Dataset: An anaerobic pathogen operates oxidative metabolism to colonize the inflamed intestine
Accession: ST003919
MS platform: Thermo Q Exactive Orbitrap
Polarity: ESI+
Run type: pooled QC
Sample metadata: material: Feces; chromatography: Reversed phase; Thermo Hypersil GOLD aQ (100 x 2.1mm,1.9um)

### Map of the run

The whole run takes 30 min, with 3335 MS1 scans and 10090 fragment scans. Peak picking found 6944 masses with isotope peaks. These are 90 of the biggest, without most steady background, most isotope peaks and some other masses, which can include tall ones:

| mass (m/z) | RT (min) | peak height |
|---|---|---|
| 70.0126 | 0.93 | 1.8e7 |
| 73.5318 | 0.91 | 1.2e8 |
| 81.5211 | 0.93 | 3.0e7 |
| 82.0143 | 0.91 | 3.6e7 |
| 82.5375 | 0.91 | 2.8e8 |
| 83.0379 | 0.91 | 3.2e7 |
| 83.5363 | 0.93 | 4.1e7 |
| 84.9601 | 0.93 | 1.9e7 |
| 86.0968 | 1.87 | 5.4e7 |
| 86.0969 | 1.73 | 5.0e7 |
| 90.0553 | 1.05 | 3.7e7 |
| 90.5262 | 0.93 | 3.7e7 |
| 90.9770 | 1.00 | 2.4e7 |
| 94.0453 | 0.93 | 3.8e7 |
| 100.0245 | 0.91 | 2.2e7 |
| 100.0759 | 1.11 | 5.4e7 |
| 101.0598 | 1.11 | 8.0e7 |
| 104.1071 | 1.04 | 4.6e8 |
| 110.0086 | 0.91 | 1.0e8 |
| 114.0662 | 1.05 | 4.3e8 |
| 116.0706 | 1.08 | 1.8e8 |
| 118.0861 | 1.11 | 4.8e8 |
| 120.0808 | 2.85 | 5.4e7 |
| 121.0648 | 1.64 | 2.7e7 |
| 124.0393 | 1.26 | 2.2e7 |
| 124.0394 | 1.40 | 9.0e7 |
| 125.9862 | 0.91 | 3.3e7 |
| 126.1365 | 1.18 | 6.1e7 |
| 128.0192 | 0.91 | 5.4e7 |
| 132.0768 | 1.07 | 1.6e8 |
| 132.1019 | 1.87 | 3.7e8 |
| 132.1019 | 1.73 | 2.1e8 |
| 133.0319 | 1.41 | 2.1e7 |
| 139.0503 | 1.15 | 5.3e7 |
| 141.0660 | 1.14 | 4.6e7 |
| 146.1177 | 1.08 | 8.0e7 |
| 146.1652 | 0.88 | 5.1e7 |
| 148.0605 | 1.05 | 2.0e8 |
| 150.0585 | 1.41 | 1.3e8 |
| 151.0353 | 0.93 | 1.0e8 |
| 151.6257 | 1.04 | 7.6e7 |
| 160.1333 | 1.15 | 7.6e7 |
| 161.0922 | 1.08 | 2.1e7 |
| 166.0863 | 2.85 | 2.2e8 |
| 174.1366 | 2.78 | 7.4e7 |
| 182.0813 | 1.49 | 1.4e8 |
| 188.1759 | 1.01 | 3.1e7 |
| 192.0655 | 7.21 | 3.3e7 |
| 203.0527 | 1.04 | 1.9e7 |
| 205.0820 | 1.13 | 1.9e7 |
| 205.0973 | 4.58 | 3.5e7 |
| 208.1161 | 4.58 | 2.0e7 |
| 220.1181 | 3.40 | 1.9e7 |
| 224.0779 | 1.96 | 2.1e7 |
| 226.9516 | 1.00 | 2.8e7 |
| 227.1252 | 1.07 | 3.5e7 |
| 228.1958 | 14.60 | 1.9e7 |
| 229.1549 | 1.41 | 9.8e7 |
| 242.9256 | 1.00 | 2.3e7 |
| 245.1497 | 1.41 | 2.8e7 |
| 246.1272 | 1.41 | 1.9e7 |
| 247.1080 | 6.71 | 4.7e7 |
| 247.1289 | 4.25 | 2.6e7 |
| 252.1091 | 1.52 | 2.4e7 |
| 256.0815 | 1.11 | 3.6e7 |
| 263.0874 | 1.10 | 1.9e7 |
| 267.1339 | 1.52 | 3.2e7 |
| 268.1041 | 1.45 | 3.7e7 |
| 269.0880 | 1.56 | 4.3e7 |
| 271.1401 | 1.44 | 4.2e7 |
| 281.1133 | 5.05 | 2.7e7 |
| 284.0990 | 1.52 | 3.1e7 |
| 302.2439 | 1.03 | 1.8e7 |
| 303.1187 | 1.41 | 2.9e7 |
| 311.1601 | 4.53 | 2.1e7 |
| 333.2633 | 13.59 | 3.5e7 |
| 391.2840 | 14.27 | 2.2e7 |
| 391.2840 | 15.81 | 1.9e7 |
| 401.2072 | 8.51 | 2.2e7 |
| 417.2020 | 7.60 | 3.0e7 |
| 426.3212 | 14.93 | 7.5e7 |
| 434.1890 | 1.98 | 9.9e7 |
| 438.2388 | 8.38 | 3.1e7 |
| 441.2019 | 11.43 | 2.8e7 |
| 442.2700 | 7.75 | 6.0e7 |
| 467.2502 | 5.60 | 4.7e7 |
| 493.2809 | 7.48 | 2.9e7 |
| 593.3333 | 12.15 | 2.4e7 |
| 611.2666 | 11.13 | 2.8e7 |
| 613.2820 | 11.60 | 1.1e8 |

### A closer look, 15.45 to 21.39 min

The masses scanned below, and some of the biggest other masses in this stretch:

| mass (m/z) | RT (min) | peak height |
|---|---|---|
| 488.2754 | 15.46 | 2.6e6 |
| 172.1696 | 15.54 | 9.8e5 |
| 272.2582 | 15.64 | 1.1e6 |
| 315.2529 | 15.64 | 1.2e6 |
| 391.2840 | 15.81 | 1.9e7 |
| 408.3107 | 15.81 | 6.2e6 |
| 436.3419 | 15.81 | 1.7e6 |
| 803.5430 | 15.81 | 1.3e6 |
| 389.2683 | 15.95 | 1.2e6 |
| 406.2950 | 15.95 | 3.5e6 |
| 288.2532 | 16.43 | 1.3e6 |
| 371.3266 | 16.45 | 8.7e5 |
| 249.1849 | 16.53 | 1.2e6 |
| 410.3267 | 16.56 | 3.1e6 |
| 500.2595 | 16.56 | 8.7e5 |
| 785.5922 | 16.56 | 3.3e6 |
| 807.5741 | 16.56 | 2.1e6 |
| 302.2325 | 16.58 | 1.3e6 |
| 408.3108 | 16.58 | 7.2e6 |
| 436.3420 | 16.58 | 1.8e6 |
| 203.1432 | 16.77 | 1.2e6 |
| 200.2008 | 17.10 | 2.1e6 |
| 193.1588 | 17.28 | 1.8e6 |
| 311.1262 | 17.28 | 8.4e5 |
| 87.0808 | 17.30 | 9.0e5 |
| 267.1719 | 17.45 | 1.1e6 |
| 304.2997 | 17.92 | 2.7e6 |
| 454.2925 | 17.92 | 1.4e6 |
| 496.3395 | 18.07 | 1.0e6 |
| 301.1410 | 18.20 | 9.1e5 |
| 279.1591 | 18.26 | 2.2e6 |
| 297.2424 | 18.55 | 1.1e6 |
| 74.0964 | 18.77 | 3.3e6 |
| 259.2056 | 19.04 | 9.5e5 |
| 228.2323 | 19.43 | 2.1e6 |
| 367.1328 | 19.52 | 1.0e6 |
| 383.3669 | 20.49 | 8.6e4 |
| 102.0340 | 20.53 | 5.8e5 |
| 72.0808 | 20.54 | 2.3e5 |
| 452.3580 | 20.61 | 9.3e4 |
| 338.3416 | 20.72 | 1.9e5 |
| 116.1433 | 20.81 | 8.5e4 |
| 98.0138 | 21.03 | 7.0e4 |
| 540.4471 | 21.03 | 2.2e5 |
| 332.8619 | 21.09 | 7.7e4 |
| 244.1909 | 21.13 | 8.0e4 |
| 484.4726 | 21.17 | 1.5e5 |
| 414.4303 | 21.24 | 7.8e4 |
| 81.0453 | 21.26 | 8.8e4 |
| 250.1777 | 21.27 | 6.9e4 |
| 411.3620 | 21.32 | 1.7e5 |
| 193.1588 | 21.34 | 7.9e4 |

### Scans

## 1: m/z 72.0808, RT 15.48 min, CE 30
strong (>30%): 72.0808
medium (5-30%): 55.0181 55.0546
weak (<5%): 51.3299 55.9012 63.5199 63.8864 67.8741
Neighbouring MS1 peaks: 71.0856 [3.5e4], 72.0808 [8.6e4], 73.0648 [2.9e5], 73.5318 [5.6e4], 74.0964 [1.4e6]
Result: The ion is C4H10N+.

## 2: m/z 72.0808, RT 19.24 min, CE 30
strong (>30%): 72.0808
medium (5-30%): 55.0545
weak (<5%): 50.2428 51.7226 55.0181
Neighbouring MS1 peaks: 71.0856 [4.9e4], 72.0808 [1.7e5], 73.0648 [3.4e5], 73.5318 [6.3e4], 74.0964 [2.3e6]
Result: The ion is C4H10N+. This scan alone may not settle the call.

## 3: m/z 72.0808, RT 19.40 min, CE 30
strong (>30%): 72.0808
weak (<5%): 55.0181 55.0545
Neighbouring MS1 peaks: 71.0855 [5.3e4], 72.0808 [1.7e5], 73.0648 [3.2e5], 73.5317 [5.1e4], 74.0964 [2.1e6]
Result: The ion is C4H10N+. This scan alone may not settle the call. Confidence 0.98.
Assigned peaks:
  55.0545 C4H7+ (loss of NH3)
  72.0808 C4H10N+ precursor

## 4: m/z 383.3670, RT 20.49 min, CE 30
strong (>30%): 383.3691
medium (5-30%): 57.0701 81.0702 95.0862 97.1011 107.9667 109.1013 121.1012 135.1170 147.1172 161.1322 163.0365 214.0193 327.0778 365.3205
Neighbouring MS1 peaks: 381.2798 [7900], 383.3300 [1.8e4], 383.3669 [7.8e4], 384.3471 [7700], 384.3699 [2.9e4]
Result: Tentative composition C28H47+. Confidence 0.64.
Assigned peaks:
  57.0701 C4H9+
  81.0702 C6H9+
  95.0862 C7H11+
  97.1011 C7H13+
  109.1013 C8H13+
  121.1012 C9H13+
  135.1170 C10H15+
  147.1172 C11H15+
  161.1322 C12H17+
  383.3691 C28H47+ precursor

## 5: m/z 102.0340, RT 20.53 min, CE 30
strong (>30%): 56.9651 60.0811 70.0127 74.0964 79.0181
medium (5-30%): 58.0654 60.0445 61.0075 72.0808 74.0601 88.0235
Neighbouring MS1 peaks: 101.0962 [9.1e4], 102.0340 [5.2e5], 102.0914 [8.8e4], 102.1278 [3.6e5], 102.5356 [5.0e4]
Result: Formula: undetermined. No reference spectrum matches. The spectrum may be mixed.

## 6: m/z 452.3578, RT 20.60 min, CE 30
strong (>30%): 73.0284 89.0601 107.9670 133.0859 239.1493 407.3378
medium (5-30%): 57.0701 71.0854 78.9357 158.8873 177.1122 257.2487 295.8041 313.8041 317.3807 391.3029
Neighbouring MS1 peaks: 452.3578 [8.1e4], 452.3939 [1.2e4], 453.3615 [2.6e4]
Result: Ion C23H50NO7+, likely [M+NH4]+ of C23H46O7; structure open. Confidence 0.84. Likely class: Carboxylic acids and derivatives.
Assigned peaks:
  57.0701 C4H9+
  71.0854 C5H11+
  73.0284 C3H5O2+
  89.0601 C4H9O2+
  133.0859 C6H13O3+
  177.1122 C8H17O4+
  239.1493 C10H23O6+
  257.2487 C16H33O2+
  407.3378 C22H47O6+ (loss of CH3NO)
Ranked candidates for C23H46O7 [M+NH4]+:
  CCCCCCCCCCCCOCCOCCOCCOCCOCCOC=O (in silico) 0.09
  C=CCCCCCCCCCOCCOCCOCCOCCOCCOCCO 0.07
  something else 0.84

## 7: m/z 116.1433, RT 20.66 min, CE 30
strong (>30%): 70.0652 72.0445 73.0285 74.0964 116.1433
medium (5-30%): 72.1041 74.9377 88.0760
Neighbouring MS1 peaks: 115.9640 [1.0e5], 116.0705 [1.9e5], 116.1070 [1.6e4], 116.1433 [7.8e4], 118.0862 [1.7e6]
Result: Tentative composition C7H18N+. The spectrum may be mixed.

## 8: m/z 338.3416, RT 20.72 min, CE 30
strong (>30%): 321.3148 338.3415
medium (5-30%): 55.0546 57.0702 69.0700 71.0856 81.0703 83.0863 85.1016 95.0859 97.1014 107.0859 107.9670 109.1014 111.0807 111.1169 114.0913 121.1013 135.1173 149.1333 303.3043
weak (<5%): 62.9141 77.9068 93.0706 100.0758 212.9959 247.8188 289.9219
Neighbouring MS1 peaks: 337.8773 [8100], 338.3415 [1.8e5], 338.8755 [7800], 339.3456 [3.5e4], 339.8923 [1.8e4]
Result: A weak lead: FA 22:1 amide, C22H43NO, [M+H]+. Confidence 0.54.
Assigned peaks:
  55.0546 C4H7+
  57.0702 C4H9+
  69.0700 C5H9+
  71.0856 C5H11+
  81.0703 C6H9+
  83.0863 C6H11+
  85.1016 C6H13+
  93.0706 C7H9+
  95.0859 C7H11+
  97.1014 C7H13+
  100.0758 C5H10NO+
  107.0859 C8H11+
  109.1014 C8H13+
  111.0807 C7H11O+
  111.1169 C8H15+
  114.0913 C6H12NO+
  121.1013 C9H13+
  135.1173 C10H15+
  149.1333 C11H17+
  303.3043 C22H39+ (loss of H2O + NH3)
  321.3148 C22H41O+ (loss of NH3)
  338.3415 C22H44NO+ precursor

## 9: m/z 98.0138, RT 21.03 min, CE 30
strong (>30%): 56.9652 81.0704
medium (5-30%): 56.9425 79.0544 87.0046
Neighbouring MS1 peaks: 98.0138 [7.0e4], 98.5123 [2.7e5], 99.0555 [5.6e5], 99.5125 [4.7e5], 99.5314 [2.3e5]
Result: Formula: undetermined. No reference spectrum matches. The spectrum may be mixed.

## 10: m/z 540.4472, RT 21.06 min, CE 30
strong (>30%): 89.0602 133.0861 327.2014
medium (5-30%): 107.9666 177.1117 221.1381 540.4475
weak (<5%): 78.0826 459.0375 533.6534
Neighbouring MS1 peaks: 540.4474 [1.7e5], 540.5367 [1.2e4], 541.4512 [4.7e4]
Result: [M+NH4]+ of C28H58O8; a weak lead is CCCCCCCCCCCCCCOCCOCCOCCOCCOCCOCCOCCO or something close to it. Confidence 0.60. Likely class: Organooxygen compounds.
Assigned peaks:
  327.2014 C14H31O8+
  540.4475 C28H62NO8+ precursor

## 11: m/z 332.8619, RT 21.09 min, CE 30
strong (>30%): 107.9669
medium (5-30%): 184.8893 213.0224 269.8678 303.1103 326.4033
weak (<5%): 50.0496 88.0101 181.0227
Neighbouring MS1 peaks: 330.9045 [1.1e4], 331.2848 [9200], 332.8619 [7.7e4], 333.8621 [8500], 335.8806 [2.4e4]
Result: Likely inorganic or metal-containing ion. Confidence 0.80.

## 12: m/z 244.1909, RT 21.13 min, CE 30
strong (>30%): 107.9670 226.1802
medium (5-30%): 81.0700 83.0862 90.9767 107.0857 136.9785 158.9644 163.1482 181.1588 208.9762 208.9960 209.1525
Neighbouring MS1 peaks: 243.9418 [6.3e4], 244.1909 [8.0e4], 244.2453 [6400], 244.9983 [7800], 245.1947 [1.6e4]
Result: Ion C13H26NO3+, likely [M+H]+ of C13H25NO3; structure open. Much of the strong signal is not assigned to this ion.

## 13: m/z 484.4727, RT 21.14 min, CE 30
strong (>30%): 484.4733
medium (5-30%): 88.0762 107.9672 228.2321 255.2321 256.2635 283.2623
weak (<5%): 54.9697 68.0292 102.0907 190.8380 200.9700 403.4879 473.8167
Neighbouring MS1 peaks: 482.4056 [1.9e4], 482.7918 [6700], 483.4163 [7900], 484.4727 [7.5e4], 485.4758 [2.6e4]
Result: Tentative composition C30H62NO3+. Confidence 0.75.
Assigned peaks:
  88.0762 C4H10NO+
  102.0907 C5H12NO+
  228.2321 C14H30NO+
  255.2321 C16H31O2+
  256.2635 C16H34NO+
  484.4733 C30H62NO3+ precursor

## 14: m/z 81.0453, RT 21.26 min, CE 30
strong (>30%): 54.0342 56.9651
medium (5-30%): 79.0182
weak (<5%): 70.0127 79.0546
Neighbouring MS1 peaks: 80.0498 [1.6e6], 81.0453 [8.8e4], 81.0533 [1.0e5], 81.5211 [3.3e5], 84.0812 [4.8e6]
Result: Losses from the precursor: HCN to 54.0342. Fragments with one fitting formula: 54.0342 C3H4N+. Formula: undetermined. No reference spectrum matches. The spectrum may be mixed.

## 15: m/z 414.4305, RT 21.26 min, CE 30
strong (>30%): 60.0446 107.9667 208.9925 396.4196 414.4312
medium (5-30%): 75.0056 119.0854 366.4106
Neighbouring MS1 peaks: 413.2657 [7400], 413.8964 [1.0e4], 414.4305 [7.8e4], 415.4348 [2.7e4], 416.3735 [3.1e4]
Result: Tentative composition C26H56NO2+. Confidence 0.74.
Assigned peaks:
  60.0446 C2H6NO+
  366.4106 C25H52N+ (loss of CH4O2)
  396.4196 C26H54NO+ (loss of H2O)
  414.4312 C26H56NO2+ precursor
Ranked candidates for C26H55NO2 [M+H]+:
  2-(didodecylamino)ethane-1,1-diol, CCCCCCCCCCCCN(CCCCCCCCCCCC)CC(O)O 0.13
  22-(4-hydroxybutylamino)docosan-1-ol, OCCCCCCCCCCCCCCCCCCCCCCNCCCCO 0.03
  something else 0.84

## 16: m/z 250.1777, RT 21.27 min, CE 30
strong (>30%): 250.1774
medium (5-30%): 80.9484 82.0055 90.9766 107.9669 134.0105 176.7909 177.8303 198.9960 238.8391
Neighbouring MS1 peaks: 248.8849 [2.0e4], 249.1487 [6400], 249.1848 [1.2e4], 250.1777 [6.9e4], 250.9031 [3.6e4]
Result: The ion is C13H25NNaO2+. This ion alone may not settle the call.

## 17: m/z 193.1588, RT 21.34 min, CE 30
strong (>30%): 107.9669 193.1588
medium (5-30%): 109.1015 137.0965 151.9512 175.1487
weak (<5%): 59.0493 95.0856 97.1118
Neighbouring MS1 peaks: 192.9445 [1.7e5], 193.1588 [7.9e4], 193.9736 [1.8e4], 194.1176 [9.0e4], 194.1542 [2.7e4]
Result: Ion C13H21O+, likely [M+H]+ of C13H20O; structure open. Much of the strong signal is not assigned to this ion. The spectrum may be mixed.

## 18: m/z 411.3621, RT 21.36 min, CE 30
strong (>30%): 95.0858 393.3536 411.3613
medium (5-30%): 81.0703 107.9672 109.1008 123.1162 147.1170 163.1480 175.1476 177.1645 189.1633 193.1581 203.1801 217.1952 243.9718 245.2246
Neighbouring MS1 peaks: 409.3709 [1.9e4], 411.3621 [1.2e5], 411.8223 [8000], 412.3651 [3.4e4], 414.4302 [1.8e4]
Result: The ion is C29H47O+. Confidence 1.00.
Assigned peaks:
  81.0703 C6H9+
  95.0858 C7H11+
  109.1008 C8H13+
  123.1162 C9H15+
  147.1170 C11H15+
  163.1480 C12H19+
  175.1476 C13H19+
  177.1645 C13H21+
  189.1633 C14H21+
  193.1581 C13H21O+
  203.1801 C15H23+
  217.1952 C16H25+
  411.3613 C29H47O+ precursor

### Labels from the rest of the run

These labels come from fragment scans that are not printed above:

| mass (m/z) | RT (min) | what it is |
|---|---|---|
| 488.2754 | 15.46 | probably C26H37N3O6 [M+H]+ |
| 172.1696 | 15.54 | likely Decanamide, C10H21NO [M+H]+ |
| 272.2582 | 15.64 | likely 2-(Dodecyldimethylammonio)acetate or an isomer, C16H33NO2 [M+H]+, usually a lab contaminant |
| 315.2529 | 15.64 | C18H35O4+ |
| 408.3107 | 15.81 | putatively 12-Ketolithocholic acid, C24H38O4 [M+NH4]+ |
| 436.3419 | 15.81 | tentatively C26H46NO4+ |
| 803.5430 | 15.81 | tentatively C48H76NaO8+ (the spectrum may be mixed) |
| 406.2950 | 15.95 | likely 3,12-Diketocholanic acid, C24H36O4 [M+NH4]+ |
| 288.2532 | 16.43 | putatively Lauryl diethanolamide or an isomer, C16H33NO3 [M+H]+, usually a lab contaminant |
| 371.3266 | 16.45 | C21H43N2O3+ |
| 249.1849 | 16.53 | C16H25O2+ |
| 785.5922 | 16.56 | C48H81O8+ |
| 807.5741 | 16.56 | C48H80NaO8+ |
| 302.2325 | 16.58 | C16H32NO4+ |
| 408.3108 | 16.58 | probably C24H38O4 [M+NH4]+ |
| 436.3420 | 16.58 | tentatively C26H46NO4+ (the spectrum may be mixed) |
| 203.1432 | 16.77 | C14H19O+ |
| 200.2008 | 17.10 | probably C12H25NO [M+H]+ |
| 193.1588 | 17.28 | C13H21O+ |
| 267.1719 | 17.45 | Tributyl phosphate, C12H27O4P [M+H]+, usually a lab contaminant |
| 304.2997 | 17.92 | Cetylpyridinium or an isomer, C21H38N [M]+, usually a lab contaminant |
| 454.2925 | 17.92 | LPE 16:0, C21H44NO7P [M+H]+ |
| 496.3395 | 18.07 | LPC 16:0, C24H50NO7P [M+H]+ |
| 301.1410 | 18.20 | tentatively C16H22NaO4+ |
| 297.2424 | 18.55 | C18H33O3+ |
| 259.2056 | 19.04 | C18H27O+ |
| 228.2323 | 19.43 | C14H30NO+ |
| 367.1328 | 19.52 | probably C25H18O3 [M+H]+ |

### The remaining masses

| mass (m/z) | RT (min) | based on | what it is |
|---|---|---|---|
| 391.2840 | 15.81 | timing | probably [M+H]+ of the molecule that gives 408.3107 (putatively 12-Ketolithocholic acid) |
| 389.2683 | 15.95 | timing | probably [M+H]+ of the molecule that gives 406.2950 (likely 3,12-Diketocholanic acid) |
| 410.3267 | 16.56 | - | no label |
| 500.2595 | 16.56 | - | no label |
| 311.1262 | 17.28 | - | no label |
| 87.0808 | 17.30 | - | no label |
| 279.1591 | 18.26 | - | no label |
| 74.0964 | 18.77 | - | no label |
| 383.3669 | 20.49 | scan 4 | tentatively C28H47+ |
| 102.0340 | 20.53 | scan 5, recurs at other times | no label (perhaps background, or a peak's tail) |
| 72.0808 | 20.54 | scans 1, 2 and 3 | probably C4H10N+ |
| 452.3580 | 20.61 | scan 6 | probably C23H46O7 [M+NH4]+ |
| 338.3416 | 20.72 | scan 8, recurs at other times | tentatively FA 22:1 amide, C22H43NO [M+H]+, usually a lab contaminant (perhaps background, or a peak's tail) |
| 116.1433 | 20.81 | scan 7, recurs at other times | tentatively C7H18N+ (the spectrum may be mixed) (perhaps background, or a peak's tail) |
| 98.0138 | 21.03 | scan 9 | no label |
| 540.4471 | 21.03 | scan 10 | tentatively CCCCCCCCCCCCCCOCCOCCOCCOCCOCCOCCOCCO or an isomer, C28H58O8 [M+NH4]+, usually a lab contaminant |
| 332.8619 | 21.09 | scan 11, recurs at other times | probably an inorganic or metal-containing ion (perhaps background, or a peak's tail) |
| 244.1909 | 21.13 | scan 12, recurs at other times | probably C13H25NO3 [M+H]+ (the spectrum may be mixed) (perhaps background, or a peak's tail) |
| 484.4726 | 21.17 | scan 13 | tentatively C30H62NO3+ |
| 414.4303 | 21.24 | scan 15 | tentatively C26H56NO2+ |
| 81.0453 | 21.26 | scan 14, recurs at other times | no label (perhaps background, or a peak's tail) |
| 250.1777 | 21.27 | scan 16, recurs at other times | probably C13H25NNaO2+ (perhaps background, or a peak's tail) |
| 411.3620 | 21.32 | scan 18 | C29H47O+ |
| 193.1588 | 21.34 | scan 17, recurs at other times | probably C13H20O [M+H]+ (the spectrum may be mixed) (perhaps background, or a peak's tail) |

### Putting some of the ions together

- At 15.81 min, 2 masses probably come from one molecule, putatively 12-Ketolithocholic acid (C24H38O4): 408.3107 [M+NH4]+ and 391.2840 [M+H]+.
- At 15.95 min, 2 masses probably come from one molecule, likely 3,12-Diketocholanic acid (C24H36O4): 406.2950 [M+NH4]+ and 389.2683 [M+H]+.